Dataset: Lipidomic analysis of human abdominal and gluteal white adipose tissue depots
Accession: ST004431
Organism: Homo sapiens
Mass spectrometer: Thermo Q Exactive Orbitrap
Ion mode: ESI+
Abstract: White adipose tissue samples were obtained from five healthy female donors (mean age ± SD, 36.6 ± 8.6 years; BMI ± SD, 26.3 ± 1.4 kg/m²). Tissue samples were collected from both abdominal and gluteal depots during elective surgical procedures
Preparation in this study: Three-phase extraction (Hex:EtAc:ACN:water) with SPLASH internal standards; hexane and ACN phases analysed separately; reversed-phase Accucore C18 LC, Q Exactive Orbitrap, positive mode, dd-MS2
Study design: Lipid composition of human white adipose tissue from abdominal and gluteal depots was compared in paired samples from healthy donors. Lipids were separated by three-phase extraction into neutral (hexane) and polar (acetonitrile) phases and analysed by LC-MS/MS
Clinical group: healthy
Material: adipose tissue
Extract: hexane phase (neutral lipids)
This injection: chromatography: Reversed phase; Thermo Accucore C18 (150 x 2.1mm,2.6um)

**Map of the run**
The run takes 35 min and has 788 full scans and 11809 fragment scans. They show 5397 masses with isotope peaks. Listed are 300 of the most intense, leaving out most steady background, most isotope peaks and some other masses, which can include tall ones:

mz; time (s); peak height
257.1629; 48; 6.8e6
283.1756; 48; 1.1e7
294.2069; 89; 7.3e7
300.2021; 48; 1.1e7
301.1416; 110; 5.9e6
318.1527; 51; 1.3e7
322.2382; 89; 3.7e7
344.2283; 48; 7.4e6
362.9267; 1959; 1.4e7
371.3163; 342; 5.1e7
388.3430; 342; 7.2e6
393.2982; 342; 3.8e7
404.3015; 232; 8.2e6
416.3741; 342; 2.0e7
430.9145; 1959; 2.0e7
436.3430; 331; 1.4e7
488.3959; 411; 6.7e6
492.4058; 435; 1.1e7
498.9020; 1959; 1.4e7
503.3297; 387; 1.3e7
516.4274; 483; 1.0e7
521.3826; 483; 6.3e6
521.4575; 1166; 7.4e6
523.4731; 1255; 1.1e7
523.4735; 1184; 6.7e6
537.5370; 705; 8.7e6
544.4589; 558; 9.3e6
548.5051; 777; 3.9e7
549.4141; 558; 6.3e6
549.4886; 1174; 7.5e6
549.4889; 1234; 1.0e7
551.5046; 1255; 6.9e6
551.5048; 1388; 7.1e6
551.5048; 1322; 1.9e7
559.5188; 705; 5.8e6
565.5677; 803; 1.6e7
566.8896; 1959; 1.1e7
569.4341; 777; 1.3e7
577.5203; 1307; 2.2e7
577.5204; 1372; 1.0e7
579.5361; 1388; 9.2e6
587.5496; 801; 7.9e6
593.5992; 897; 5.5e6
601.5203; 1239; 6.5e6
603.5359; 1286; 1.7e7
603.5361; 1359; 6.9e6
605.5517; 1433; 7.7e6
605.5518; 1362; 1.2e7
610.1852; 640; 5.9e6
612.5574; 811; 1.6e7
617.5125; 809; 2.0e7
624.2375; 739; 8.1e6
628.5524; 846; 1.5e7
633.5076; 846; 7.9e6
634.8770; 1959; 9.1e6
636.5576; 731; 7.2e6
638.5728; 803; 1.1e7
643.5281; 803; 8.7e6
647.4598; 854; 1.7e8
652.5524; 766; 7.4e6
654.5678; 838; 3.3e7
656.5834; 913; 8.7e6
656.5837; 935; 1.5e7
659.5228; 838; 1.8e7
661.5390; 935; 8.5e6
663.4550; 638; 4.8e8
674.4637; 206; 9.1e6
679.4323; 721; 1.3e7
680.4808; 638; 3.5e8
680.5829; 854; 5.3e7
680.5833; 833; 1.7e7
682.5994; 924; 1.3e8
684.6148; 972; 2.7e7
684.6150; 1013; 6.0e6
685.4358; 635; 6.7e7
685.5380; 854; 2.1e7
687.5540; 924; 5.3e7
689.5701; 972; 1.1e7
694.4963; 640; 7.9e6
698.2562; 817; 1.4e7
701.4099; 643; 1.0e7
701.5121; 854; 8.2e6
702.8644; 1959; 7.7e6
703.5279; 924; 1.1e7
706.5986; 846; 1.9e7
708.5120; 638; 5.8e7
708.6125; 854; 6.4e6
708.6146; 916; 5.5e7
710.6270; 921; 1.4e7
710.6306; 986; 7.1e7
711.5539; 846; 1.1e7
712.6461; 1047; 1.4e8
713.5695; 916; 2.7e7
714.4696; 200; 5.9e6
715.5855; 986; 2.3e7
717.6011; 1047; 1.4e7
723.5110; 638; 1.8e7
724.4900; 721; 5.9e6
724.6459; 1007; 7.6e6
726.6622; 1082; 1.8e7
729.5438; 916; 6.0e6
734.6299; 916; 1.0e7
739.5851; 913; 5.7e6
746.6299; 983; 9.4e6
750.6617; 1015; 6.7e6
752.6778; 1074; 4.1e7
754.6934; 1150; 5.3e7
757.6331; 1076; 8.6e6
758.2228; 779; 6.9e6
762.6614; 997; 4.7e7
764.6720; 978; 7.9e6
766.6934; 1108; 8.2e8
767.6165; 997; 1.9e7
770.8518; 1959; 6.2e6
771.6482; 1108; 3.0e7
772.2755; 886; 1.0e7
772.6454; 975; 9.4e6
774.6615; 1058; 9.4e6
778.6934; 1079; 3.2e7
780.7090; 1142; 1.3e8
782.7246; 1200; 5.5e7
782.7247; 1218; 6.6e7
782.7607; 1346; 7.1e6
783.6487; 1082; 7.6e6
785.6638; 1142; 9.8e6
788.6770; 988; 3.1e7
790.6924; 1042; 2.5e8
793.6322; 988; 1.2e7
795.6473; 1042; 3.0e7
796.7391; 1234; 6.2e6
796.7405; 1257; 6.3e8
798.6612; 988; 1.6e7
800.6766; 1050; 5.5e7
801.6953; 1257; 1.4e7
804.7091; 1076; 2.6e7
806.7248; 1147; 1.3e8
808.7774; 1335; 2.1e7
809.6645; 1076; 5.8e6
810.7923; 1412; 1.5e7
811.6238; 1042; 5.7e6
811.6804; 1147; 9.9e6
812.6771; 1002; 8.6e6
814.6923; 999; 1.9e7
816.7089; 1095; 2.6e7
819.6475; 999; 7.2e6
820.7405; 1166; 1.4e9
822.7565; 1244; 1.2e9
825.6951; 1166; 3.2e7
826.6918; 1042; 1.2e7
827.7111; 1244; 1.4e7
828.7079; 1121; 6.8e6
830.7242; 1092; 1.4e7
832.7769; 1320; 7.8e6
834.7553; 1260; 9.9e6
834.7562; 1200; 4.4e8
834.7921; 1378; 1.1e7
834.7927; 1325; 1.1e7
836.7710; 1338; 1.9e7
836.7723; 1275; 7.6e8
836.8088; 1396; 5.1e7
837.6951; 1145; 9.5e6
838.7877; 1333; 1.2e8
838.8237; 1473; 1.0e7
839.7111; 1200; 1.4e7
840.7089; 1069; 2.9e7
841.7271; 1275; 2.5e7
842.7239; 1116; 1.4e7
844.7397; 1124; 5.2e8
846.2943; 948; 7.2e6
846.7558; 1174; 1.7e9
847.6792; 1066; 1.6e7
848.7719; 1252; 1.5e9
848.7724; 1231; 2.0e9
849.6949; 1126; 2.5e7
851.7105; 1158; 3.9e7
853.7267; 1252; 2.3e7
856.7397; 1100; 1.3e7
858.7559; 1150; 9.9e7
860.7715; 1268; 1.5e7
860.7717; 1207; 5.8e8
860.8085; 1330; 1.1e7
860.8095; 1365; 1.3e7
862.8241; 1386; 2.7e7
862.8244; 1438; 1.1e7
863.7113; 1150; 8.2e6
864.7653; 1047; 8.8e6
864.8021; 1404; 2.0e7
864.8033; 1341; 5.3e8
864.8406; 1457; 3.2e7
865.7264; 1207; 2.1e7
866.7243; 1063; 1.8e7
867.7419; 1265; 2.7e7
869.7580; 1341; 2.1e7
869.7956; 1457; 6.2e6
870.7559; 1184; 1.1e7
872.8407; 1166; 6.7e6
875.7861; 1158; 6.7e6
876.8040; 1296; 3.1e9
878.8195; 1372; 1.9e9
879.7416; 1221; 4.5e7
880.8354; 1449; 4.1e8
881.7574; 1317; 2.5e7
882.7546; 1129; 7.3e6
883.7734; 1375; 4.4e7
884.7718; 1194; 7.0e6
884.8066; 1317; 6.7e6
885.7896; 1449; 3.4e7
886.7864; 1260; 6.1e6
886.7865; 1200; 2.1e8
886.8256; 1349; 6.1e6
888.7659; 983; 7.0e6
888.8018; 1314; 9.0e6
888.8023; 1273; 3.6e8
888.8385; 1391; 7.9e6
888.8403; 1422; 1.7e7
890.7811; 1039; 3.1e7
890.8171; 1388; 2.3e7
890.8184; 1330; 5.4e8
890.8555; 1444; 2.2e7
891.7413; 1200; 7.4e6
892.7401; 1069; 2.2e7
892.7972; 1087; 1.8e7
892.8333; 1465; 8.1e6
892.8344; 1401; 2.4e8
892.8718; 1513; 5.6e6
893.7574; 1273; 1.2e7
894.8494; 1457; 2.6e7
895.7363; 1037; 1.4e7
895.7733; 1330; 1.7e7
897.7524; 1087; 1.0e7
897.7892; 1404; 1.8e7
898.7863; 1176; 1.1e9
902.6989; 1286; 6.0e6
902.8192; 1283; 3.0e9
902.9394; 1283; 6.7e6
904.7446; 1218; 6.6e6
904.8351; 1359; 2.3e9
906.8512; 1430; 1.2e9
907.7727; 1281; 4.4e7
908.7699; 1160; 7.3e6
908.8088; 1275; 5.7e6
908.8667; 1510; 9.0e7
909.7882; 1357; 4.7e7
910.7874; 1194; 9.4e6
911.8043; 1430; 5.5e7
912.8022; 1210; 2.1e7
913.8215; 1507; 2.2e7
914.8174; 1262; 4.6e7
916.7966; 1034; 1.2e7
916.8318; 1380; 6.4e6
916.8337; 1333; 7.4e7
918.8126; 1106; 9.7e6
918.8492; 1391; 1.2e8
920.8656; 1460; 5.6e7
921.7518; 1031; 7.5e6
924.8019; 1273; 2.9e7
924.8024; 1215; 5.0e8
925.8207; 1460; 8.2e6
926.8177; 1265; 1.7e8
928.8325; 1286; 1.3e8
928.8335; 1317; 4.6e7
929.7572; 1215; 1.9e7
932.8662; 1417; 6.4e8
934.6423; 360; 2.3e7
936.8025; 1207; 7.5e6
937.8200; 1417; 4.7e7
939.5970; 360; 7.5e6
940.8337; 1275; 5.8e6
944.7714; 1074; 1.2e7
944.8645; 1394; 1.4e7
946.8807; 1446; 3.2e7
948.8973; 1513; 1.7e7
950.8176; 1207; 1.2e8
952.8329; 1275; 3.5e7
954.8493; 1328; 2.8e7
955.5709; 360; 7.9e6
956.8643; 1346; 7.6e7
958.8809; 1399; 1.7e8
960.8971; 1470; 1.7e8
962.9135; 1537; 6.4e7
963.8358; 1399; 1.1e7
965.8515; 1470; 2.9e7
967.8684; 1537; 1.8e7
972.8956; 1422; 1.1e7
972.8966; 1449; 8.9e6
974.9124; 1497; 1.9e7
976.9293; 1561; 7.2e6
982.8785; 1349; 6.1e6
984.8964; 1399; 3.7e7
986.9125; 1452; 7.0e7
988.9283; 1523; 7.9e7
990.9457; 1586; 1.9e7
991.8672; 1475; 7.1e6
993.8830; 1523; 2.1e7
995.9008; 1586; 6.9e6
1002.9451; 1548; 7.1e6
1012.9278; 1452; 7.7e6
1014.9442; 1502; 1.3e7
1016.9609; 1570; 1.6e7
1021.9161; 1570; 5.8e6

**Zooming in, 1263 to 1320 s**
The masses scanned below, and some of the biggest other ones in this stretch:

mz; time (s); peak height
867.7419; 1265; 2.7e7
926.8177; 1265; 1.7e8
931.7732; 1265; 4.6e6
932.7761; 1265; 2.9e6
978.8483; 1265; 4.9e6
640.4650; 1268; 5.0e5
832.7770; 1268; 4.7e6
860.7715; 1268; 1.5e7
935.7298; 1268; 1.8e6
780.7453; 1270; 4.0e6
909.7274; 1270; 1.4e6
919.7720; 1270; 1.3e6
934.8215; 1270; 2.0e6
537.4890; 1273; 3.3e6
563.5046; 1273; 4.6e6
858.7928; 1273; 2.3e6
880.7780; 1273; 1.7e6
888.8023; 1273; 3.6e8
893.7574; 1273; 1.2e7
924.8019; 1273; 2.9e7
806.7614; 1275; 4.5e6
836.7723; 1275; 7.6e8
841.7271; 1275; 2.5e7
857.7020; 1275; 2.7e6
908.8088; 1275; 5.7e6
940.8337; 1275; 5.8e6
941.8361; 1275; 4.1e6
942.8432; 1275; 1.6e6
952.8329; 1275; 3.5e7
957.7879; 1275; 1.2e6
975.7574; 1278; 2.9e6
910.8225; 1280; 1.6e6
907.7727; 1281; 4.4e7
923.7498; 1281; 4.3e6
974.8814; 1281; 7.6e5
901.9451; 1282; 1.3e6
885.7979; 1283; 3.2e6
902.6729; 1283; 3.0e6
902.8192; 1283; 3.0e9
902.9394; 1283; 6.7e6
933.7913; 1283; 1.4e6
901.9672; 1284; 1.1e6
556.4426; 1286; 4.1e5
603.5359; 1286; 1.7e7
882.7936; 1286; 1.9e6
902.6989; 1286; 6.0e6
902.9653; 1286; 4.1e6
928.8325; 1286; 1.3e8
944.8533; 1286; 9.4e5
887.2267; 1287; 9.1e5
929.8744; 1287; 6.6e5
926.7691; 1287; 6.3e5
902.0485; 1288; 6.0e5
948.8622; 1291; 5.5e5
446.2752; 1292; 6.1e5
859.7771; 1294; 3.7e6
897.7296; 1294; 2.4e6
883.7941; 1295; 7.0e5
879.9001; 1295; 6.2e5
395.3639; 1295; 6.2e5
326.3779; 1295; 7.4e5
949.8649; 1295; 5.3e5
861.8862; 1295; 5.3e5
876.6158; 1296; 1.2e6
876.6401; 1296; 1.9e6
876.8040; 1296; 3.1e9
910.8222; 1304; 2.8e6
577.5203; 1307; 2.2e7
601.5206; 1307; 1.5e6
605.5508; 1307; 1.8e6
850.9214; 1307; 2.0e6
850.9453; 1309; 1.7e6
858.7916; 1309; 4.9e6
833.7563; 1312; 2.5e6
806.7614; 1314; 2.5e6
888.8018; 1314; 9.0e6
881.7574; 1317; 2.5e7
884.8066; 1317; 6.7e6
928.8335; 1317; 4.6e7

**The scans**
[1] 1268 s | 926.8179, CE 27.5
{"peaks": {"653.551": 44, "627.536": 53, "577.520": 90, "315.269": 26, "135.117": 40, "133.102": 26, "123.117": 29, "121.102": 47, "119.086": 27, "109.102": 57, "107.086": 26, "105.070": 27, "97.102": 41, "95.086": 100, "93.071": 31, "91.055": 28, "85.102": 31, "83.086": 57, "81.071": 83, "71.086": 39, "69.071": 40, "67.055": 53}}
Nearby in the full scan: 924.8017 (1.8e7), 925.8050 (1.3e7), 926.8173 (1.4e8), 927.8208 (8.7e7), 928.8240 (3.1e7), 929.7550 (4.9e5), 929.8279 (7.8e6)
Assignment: Lipid: TG 56:5 (C59H104O6, [M+NH4]+).
Annotated peaks:
  67.055 = C5H7+
  69.071 = C5H9+
  71.086 = C5H11+
  81.071 = C6H9+
  83.086 = C6H11+
  85.102 = C6H13+
  91.055 = C7H7+
  93.071 = C7H9+
  95.086 = C7H11+
  97.102 = C7H13+
  105.070 = C8H9+
  107.086 = C8H11+
  109.102 = C8H13+
  119.086 = C9H11+
  133.102 = C10H13+
  315.269 = C22H35O+
  577.520 = C37H69O4+
  627.536 = C41H71O4+
  653.551 = C43H73O4+

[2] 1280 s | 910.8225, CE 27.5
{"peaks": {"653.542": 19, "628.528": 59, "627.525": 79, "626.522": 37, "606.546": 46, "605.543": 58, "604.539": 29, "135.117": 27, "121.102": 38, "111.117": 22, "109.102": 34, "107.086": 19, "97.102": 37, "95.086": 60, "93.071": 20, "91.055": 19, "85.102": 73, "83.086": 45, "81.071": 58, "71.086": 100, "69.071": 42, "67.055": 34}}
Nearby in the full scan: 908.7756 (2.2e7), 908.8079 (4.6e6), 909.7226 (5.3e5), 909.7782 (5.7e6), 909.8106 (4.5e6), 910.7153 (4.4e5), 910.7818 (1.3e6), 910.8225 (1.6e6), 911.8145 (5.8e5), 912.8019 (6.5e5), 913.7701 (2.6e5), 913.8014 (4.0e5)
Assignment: Tentative composition C59H108NO5+. Another ion of the same compound would help confirm this. Confidence 0.83. The spectrum may be mixed.
Annotated peaks:
  67.055 = C5H7+
  69.071 = C5H9+
  71.086 = C5H11+
  81.071 = C6H9+
  83.086 = C6H11+
  85.102 = C6H13+
  91.055 = C7H7+
  93.071 = C7H9+
  95.086 = C7H11+
  97.102 = C7H13+
  107.086 = C8H11+
  109.102 = C8H13+
  111.117 = C8H15+
  605.543 = C38H71NO4+•
  627.525 = C40H69NO4+•
  653.542 = C42H71NO4+•

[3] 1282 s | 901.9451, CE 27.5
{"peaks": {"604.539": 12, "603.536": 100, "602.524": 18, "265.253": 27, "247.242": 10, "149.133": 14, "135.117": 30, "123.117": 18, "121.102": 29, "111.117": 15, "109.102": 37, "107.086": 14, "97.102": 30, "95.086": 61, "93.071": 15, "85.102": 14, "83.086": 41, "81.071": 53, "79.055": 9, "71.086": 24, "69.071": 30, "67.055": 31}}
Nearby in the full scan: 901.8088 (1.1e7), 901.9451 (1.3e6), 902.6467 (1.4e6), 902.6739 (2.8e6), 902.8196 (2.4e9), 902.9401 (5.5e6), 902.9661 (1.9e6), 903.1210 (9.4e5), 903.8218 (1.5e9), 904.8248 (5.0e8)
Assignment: Small ions: 111.117 C8H15+, 109.102 C8H13+, 107.086 C8H11+, 97.102 C7H13+, 95.086 C7H11+, 93.071 C7H9+, 85.102 C6H13+, 83.086 C6H11+, 81.071 C6H9+, 79.055 C6H7+, 71.086 C5H11+, 69.071 C5H9+, 67.055 C5H7+. The spectrum may be mixed.

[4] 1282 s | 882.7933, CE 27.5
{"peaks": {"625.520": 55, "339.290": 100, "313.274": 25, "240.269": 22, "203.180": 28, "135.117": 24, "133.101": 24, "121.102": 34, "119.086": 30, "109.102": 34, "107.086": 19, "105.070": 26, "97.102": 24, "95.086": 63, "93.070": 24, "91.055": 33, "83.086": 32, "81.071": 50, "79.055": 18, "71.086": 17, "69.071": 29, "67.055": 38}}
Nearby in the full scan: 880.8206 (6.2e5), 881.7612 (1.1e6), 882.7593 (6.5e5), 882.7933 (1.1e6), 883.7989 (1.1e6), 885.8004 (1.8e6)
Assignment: Tentative composition C57H104NO5+. Confidence 0.55.
Annotated peaks:
  67.055 = C5H7+
  69.071 = C5H9+
  71.086 = C5H11+
  79.055 = C6H7+
  81.071 = C6H9+
  83.086 = C6H11+
  91.055 = C7H7+
  93.070 = C7H9+
  95.086 = C7H11+
  97.102 = C7H13+
  105.070 = C8H9+
  107.086 = C8H11+
  109.102 = C8H13+
  119.086 = C9H11+
  133.101 = C10H13+
  203.180 = C15H23+
  240.269 = C16H34N+
  339.290 = C21H39O3+
  625.520 = C41H69O4+

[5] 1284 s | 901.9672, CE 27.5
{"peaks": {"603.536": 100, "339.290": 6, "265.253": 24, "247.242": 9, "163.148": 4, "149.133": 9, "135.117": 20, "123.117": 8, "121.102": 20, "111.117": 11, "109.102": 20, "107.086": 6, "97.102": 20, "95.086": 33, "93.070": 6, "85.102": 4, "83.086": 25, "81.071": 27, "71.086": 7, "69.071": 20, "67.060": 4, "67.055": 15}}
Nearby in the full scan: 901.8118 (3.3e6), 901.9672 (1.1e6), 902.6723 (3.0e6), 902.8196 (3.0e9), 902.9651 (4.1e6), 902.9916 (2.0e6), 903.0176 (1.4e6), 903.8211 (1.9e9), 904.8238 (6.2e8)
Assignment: Small ions: 111.117 C8H15+, 109.102 C8H13+, 107.086 C8H11+, 97.102 C7H13+, 95.086 C7H11+, 93.070 C7H9+, 83.086 C6H11+, 81.071 C6H9+, 71.086 C5H11+, 69.071 C5H9+, 67.055 C5H7+. The spectrum may be mixed.

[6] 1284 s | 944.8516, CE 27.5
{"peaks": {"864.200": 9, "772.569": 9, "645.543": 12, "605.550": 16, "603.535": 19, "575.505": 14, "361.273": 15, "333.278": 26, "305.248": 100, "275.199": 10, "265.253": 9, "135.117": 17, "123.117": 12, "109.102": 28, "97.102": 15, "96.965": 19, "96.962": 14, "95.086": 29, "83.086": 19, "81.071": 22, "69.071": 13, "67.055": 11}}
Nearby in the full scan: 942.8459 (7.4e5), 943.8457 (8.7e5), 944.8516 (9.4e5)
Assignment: Small ions: 109.102 C8H13+, 97.102 C7H13+, 95.086 C7H11+, 83.086 C6H11+, 81.071 C6H9+, 69.071 C5H9+, 67.055 C5H7+.

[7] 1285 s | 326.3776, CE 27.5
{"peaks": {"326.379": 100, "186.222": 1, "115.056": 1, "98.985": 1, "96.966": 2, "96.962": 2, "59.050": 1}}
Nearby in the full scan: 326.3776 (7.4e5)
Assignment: Tentative composition C22H48N+.

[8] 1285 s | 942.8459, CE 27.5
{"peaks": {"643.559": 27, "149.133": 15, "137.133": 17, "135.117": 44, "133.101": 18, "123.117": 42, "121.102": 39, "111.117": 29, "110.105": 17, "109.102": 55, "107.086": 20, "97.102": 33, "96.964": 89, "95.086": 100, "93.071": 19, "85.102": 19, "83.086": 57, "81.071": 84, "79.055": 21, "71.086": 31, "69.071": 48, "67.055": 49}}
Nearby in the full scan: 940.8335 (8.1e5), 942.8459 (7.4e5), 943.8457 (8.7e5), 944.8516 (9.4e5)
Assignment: Tentative composition C60H112NO6+. Confidence 0.80.
Annotated peaks:
  67.055 = C5H7+
  69.071 = C5H9+
  71.086 = C5H11+
  79.055 = C6H7+
  81.071 = C6H9+
  83.086 = C6H11+
  85.102 = C6H13+
  93.071 = C7H9+
  95.086 = C7H11+
  97.102 = C7H13+
  107.086 = C8H11+
  109.102 = C8H13+
  111.117 = C8H15+
  133.101 = C10H13+
  643.559 = C41H73NO4+•

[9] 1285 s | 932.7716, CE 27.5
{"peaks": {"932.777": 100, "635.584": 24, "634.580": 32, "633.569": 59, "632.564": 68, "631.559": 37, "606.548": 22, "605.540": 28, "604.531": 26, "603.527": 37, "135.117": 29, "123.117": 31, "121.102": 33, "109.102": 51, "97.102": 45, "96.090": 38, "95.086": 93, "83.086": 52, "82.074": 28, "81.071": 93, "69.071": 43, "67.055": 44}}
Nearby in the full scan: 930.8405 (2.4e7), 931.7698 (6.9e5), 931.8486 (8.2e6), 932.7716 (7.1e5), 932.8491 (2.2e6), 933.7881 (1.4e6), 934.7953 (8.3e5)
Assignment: Small ions: 109.102 C8H13+, 97.102 C7H13+, 95.086 C7H11+, 83.086 C6H11+, 81.071 C6H9+, 69.071 C5H9+, 67.055 C5H7+. The spectrum may be mixed.

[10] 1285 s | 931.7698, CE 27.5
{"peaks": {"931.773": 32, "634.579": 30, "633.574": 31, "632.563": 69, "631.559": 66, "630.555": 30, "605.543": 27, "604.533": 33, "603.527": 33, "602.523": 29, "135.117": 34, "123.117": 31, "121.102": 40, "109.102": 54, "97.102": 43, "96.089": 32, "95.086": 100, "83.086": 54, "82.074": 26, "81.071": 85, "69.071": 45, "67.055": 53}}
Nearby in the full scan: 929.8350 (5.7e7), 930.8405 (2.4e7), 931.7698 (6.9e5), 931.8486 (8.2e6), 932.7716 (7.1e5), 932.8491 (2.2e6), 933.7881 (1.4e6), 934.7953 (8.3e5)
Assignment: This mass peaks at the same time as that of scan 1, and the two masses fit one molecule, C59H104O6, as [M+NH4]+ there and [M+Na]+ here. So this ion is probably C59H104NaO6+.
Annotated peaks:
  67.055 = C5H7+
  69.071 = C5H9+
  81.071 = C6H9+
  83.086 = C6H11+
  95.086 = C7H11+
  97.102 = C7H13+
  109.102 = C8H13+
  931.773 = C59H104NaO6+ (precursor)

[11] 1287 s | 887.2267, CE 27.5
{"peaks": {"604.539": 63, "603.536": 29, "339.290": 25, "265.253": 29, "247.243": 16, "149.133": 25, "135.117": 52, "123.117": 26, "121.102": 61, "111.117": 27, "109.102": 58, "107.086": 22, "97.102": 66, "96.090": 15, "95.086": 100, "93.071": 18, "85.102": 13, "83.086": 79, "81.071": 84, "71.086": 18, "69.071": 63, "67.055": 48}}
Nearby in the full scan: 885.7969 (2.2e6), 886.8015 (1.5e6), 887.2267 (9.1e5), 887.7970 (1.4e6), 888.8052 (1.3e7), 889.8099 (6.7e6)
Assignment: Small ions: 111.117 C8H15+, 109.102 C8H13+, 107.086 C8H11+, 97.102 C7H13+, 95.086 C7H11+, 93.071 C7H9+, 85.102 C6H13+, 83.086 C6H11+, 81.071 C6H9+, 71.086 C5H11+, 69.071 C5H9+, 67.055 C5H7+. The spectrum may be mixed.

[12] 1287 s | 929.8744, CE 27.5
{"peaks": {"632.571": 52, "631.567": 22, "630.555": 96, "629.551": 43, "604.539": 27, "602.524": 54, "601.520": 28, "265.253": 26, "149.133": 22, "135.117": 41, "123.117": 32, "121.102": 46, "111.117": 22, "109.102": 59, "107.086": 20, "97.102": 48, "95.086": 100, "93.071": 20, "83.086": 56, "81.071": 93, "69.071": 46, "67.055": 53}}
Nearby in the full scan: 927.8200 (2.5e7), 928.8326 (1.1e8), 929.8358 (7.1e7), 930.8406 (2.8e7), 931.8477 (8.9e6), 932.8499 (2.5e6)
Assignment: Small ions: 111.117 C8H15+, 109.102 C8H13+, 107.086 C8H11+, 97.102 C7H13+, 95.086 C7H11+, 93.071 C7H9+, 83.086 C6H11+, 81.071 C6H9+, 69.071 C5H9+, 67.055 C5H7+. The spectrum may be mixed.

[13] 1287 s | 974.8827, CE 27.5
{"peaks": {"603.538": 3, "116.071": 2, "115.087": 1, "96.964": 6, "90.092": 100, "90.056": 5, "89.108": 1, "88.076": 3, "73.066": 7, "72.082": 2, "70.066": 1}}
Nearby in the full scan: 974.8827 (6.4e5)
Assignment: Small ions: 90.092 C4H12NO+, 73.066 C4H9O+.

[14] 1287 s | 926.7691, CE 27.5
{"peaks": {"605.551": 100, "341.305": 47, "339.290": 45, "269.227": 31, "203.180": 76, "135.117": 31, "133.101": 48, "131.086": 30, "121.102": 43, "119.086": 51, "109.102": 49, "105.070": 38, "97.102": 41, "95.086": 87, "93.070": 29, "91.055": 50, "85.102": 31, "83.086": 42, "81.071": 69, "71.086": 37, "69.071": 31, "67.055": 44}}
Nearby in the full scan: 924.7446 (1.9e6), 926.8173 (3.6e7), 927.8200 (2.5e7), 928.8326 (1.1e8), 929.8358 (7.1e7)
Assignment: Small ions: 133.101 C10H13+, 131.086 C10H11+, 119.086 C9H11+, 109.102 C8H13+, 105.070 C8H9+, 97.102 C7H13+, 95.086 C7H11+, 93.070 C7H9+, 91.055 C7H7+, 85.102 C6H13+, 83.086 C6H11+, 81.071 C6H9+, 71.086 C5H11+, 69.071 C5H9+, 67.055 C5H7+. Commonly read as 91.055 (benzyl or tropylium), though other structures fit. The spectrum may be mixed.

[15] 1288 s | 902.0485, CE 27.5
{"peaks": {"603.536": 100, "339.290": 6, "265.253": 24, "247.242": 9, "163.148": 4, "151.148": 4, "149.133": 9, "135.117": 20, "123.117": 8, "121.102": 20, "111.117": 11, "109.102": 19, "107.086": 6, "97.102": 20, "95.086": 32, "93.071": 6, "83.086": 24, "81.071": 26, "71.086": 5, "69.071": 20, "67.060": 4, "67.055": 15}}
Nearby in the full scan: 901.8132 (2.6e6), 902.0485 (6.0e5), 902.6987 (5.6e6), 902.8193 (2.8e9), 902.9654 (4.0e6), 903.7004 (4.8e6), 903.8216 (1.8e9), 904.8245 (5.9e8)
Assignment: Small ions: 111.117 C8H15+, 109.102 C8H13+, 107.086 C8H11+, 97.102 C7H13+, 95.086 C7H11+, 93.071 C7H9+, 83.086 C6H11+, 81.071 C6H9+, 69.071 C5H9+, 67.055 C5H7+. The spectrum may be mixed.

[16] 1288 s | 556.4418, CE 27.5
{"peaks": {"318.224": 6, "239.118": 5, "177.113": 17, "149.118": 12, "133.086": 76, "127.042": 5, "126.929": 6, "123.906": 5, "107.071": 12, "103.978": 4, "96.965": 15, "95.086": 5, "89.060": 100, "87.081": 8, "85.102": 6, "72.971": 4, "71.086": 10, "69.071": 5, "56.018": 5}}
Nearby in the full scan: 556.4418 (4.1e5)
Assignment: [M+NH4]+ of C28H58O9; a weak lead is Octaethylene glycol monododecyl ether, CCCCCCCCCCCCOCCOCCOCCOCCOCCOCCOCCOCCO or something close to it. Confidence 0.52. Class: Organooxygen compounds.
Chance of each structure for C28H58O9 [M+NH4]+:
  Octaethylene glycol monododecyl ether, CCCCCCCCCCCCOCCOCCOCCOCCOCCOCCOCCOCCO: 43%
  none of these: 57%
Annotated peaks:
  69.071 = C5H9+
  71.086 = C5H11+
  85.102 = C6H13+
  87.081 = C5H11O+
  89.060 = C4H9O2+
  95.086 = C7H11+
  107.071 = C4H11O3+
  133.086 = C6H13O3+
  177.113 = C8H17O4+

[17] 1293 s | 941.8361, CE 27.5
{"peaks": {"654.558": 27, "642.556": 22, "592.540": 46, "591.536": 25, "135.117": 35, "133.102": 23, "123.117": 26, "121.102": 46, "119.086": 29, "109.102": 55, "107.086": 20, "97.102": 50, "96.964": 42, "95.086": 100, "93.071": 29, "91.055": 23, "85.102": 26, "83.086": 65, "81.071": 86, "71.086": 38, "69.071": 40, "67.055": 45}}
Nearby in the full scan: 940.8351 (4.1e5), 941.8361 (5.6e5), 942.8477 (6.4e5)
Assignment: Tentative composition C60H110NO6+.

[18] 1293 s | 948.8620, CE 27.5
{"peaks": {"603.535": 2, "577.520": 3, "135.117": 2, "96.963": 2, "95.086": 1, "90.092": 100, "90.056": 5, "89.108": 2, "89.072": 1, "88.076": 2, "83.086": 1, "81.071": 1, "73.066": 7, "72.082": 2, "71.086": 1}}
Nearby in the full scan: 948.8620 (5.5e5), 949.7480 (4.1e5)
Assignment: Small ions: 90.092 C4H12NO+, 73.066 C4H9O+.

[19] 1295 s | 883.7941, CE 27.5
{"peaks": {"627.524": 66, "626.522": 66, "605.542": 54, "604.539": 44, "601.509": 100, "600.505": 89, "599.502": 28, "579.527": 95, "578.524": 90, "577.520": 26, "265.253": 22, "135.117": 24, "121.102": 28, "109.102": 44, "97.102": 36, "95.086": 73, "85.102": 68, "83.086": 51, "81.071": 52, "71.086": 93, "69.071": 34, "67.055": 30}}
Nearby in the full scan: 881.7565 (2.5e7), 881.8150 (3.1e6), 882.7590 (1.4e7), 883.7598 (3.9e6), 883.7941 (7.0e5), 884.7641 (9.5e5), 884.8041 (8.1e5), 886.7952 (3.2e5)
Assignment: Small ions: 109.102 C8H13+, 97.102 C7H13+, 95.086 C7H11+, 85.102 C6H13+, 83.086 C6H11+, 81.071 C6H9+, 71.086 C5H11+, 69.071 C5H9+, 67.055 C5H7+. The spectrum may be mixed.

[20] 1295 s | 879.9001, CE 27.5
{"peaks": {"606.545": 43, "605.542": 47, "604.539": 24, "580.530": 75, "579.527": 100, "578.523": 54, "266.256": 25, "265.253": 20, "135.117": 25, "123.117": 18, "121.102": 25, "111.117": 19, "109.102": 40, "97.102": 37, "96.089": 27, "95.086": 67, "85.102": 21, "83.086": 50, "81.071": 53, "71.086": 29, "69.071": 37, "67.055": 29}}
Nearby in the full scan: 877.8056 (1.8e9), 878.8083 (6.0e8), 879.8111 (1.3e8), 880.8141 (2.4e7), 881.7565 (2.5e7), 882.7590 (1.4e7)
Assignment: Small ions: 111.117 C8H15+, 109.102 C8H13+, 97.102 C7H13+, 95.086 C7H11+, 85.102 C6H13+, 83.086 C6H11+, 81.071 C6H9+, 71.086 C5H11+, 69.071 C5H9+, 67.055 C5H7+. The spectrum may be mixed.

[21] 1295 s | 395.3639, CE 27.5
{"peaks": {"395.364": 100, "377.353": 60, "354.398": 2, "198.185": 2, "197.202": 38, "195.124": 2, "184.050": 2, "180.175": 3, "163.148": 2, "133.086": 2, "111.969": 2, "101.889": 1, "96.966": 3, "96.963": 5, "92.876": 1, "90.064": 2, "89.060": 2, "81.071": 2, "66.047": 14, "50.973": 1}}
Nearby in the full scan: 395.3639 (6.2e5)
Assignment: Tentative composition C24H47N2O2+. Confidence 0.78.
Chance of each structure for C24H46N2O2 [M+H]+:
  1,14-diazacyclohexacosane-2,15-dione, O=C1CCCCCCCCCCCNC(=O)CCCCCCCCCCCN1: 35%
  none of these: 65%
Annotated peaks:
  180.175 = C12H22N+
  197.202 = C12H25N2+
  377.353 = C24H45N2O+ (loss of H2O)
  395.364 = C24H47N2O2+ (precursor)

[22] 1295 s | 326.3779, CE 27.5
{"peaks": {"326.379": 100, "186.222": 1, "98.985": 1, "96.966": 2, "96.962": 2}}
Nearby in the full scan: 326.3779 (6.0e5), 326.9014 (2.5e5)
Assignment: Tentative composition C22H48N+.

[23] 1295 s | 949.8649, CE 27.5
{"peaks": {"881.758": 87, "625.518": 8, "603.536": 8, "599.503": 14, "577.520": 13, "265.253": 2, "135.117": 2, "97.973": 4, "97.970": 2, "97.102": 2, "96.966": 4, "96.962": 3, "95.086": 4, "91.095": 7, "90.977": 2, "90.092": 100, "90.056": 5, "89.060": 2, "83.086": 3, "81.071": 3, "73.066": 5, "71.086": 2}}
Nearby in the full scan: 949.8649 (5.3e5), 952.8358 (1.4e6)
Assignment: Small ions: 90.092 C4H12NO+, 90.056 C3H8NO2+.

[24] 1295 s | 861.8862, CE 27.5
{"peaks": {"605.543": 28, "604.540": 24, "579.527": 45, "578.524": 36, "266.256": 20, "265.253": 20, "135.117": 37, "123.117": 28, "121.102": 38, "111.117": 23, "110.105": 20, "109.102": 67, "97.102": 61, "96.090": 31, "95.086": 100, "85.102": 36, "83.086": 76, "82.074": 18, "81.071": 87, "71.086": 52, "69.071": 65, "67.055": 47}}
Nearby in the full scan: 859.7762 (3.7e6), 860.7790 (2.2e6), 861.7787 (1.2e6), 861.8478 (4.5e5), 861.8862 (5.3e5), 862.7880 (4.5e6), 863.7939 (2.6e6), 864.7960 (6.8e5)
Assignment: Small ions: 111.117 C8H15+, 109.102 C8H13+, 97.102 C7H13+, 95.086 C7H11+, 85.102 C6H13+, 83.086 C6H11+, 81.071 C6H9+, 71.086 C5H11+, 69.071 C5H9+, 67.055 C5H7+. The spectrum may be mixed.

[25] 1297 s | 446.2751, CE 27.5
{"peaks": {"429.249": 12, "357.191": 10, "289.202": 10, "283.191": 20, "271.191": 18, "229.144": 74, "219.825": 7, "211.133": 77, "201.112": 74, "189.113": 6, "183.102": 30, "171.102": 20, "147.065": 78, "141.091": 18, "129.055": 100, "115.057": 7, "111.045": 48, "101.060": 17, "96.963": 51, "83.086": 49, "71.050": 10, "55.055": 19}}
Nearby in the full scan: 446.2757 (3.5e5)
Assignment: Ion C22H40NO8+, likely [M+NH4]+ of C22H36O8; structure open. Confidence 0.90.
Chance of each structure for C22H36O8 [M+NH4]+:
  O=C1CCCCC(=O)OCCCCOC(=O)CCCCC(=O)OCCCCCCO1 (in silico): 9%
  CC1(C)COC(=O)CCCCC(=O)OCC(C)(C)COC(=O)CCCCC(=O)OC1: 4%
  O=C1CCCCCCC(=O)OCCCCOC(=O)CCCCC(=O)OCCCCO1 (in silico): 3%
  none of these: 84%
Annotated peaks:
  55.055 = C4H7+
  71.050 = C4H7O+
  83.086 = C6H11+
  101.060 = C5H9O2+
  111.045 = C6H7O2+
  129.055 = C6H9O3+
  141.091 = C8H13O2+
  147.065 = C6H11O4+
  171.102 = C9H15O3+
  183.102 = C10H15O3+
  189.113 = C9H17O4+
  201.112 = C10H17O4+
  211.133 = C12H19O3+
  229.144 = C12H21O4+
  283.191 = C16H27O4+
  289.202 = C15H29O5+

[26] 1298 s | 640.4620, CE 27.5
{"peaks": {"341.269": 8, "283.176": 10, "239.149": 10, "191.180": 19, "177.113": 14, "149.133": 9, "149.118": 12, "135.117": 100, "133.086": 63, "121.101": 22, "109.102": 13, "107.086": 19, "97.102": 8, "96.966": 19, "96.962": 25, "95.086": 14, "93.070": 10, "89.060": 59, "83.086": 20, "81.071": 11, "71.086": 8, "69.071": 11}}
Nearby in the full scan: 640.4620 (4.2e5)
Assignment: Tentative composition C32H66NO11+. This spectrum alone may not be enough to confirm it. Confidence 0.60.
Annotated peaks:
  69.071 = C5H9+
  71.086 = C5H11+
  81.071 = C6H9+
  83.086 = C6H11+
  89.060 = C4H9O2+
  93.070 = C7H9+
  95.086 = C7H11+
  97.102 = C7H13+
  107.086 = C8H11+
  109.102 = C8H13+
  133.086 = C6H13O3+
  177.113 = C8H17O4+
  191.180 = C14H23+
  239.149 = C10H23O6+
  283.176 = C12H27O7+
  341.269 = C20H37O4+

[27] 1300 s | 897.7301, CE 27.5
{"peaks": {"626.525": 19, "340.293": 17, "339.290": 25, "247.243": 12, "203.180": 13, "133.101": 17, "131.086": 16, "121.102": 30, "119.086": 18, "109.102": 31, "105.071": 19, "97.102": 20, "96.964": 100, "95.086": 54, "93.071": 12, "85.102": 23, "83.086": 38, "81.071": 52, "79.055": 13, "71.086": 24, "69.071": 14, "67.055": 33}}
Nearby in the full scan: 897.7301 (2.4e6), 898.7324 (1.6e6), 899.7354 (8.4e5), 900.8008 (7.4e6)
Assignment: Tentative composition C55H102KO6+. Confidence 0.86. Class: Glycerolipids. Another ion of the same compound would help confirm this.
Annotated peaks:
  67.055 = C5H7+
  69.071 = C5H9+
  71.086 = C5H11+
  79.055 = C6H7+
  81.071 = C6H9+
  83.086 = C6H11+
  85.102 = C6H13+
  93.071 = C7H9+
  95.086 = C7H11+
  97.102 = C7H13+
  105.071 = C8H9+
  109.102 = C8H13+
  119.086 = C9H11+
  131.086 = C10H11+
  133.101 = C10H13+
  203.180 = C15H23+
  247.243 = C18H31+

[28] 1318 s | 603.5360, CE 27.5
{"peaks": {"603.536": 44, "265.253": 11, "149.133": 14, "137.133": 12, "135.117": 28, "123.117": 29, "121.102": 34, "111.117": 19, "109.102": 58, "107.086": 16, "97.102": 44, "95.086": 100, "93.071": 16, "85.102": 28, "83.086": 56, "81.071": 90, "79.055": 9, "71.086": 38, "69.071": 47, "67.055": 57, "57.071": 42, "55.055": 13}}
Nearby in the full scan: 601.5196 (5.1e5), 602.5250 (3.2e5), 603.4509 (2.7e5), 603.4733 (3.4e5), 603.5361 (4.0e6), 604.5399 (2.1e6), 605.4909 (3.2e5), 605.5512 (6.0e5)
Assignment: Tentative composition C39H71O4+. Confidence 0.81.
Annotated peaks:
  55.055 = C4H7+
  57.071 = C4H9+
  67.055 = C5H7+
  69.071 = C5H9+
  71.086 = C5H11+
  79.055 = C6H7+
  81.071 = C6H9+
  83.086 = C6H11+
  85.102 = C6H13+
  93.071 = C7H9+
  95.086 = C7H11+
  97.102 = C7H13+
  107.086 = C8H11+
  109.102 = C8H13+
  111.117 = C8H15+
  265.253 = C18H33O+
  603.536 = C39H71O4+ (precursor)

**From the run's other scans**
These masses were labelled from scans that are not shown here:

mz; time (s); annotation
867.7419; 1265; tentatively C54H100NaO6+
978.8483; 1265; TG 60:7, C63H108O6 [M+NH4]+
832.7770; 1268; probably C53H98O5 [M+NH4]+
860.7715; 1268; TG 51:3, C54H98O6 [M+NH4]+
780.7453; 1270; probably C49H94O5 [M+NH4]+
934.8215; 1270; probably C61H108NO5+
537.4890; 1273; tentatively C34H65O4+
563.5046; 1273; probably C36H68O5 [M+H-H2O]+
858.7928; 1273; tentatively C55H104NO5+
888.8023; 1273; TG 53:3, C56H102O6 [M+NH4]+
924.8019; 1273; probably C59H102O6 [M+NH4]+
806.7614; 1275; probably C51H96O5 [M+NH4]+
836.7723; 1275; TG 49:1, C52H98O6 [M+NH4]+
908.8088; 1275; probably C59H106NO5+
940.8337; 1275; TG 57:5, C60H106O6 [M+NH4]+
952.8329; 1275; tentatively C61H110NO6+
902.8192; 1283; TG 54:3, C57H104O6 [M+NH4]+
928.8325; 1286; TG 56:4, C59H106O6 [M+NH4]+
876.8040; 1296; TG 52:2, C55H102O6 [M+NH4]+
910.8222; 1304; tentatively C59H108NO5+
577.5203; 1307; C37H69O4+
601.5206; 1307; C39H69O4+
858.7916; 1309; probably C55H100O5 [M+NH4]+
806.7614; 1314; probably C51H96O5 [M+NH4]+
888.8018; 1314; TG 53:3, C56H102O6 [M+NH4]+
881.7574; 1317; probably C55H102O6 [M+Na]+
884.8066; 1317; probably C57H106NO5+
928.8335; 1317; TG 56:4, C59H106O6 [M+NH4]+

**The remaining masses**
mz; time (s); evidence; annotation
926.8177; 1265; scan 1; TG 56:5, C59H104O6 [M+NH4]+
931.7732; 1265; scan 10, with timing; probably [M+Na]+ of the molecule that gives 926.8177 (TG 56:5)
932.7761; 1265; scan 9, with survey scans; probably an isotope peak of 931.7732
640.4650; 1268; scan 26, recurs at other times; tentatively C32H66NO11+ (perhaps background, or a peak's tail)
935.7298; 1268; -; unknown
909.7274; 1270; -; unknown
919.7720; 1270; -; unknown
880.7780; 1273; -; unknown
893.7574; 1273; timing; probably [M+Na]+ of the molecule that gives 888.8023 (TG 53:3)
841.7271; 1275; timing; probably [M+Na]+ of the molecule that gives 836.7723 (TG 49:1)
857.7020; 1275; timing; probably [M+K]+ of the molecule that gives 836.7723 (TG 49:1)
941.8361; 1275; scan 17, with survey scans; probably an isotope peak of 940.8337
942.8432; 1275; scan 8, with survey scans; probably an isotope peak of 940.8337, and not the ion that its scan alone suggests
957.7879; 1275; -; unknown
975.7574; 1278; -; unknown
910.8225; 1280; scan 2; tentatively C59H108NO5+ (the spectrum may be mixed)
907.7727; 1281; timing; probably [M+Na]+ of the molecule that gives 902.8192 (TG 54:3)
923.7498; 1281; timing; probably [M+K]+ of the molecule that gives 902.8192 (TG 54:3)
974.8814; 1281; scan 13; unknown
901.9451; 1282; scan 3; unknown
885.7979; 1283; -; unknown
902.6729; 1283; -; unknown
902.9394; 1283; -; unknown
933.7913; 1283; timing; probably [M+Na]+ of the molecule that gives 928.8325 (TG 56:4)
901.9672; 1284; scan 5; unknown
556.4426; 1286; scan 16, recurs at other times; tentatively Octaethylene glycol monododecyl ether or an isomer, C28H58O9 [M+NH4]+, usually a lab contaminant (perhaps background, or a peak's tail)
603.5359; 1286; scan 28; tentatively C39H71O4+
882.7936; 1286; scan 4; tentatively C57H104NO5+
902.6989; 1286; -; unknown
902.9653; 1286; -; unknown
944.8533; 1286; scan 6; unknown
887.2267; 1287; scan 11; unknown
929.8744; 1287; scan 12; unknown
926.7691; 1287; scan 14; unknown
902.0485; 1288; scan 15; unknown
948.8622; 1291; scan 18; unknown
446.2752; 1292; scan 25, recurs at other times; probably C22H36O8 [M+NH4]+ (perhaps background, or a peak's tail)
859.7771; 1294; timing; probably [M+H]+ of the molecule that gives 876.8040 (TG 52:2)
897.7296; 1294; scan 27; tentatively C55H102KO6+
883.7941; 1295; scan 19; unknown
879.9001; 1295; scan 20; unknown
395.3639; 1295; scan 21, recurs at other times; tentatively C24H47N2O2+ (perhaps background, or a peak's tail)
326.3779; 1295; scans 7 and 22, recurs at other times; tentatively C22H48N+ (perhaps background, or a peak's tail)
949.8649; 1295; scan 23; unknown
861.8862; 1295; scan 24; unknown
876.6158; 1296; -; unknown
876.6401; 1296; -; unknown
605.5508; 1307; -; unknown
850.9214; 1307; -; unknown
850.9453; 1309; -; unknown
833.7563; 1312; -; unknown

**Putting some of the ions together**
- At 1265 s, 2 masses probably come from one molecule, TG 56:5 (C59H104O6): 926.8177 [M+NH4]+ and 931.7732 [M+Na]+.
- At 1273 s, 2 masses probably come from one molecule, TG 53:3 (C56H102O6): 888.8023 [M+NH4]+ and 893.7574 [M+Na]+.
- At 1275 s, 3 masses probably come from one molecule, TG 49:1 (C52H98O6): 836.7723 [M+NH4]+, 841.7271 [M+Na]+ and 857.7020 [M+K]+.
- At 1283 s, 3 masses probably come from one molecule, TG 54:3 (C57H104O6): 902.8192 [M+NH4]+, 907.7727 [M+Na]+ and 923.7498 [M+K]+.
- At 1286 s, 2 masses probably come from one molecule, TG 56:4 (C59H106O6): 928.8325 [M+NH4]+ and 933.7913 [M+Na]+.
- At 1296 s, 2 masses probably come from one molecule, TG 52:2 (C55H102O6): 876.8040 [M+NH4]+ and 859.7771 [M+H]+.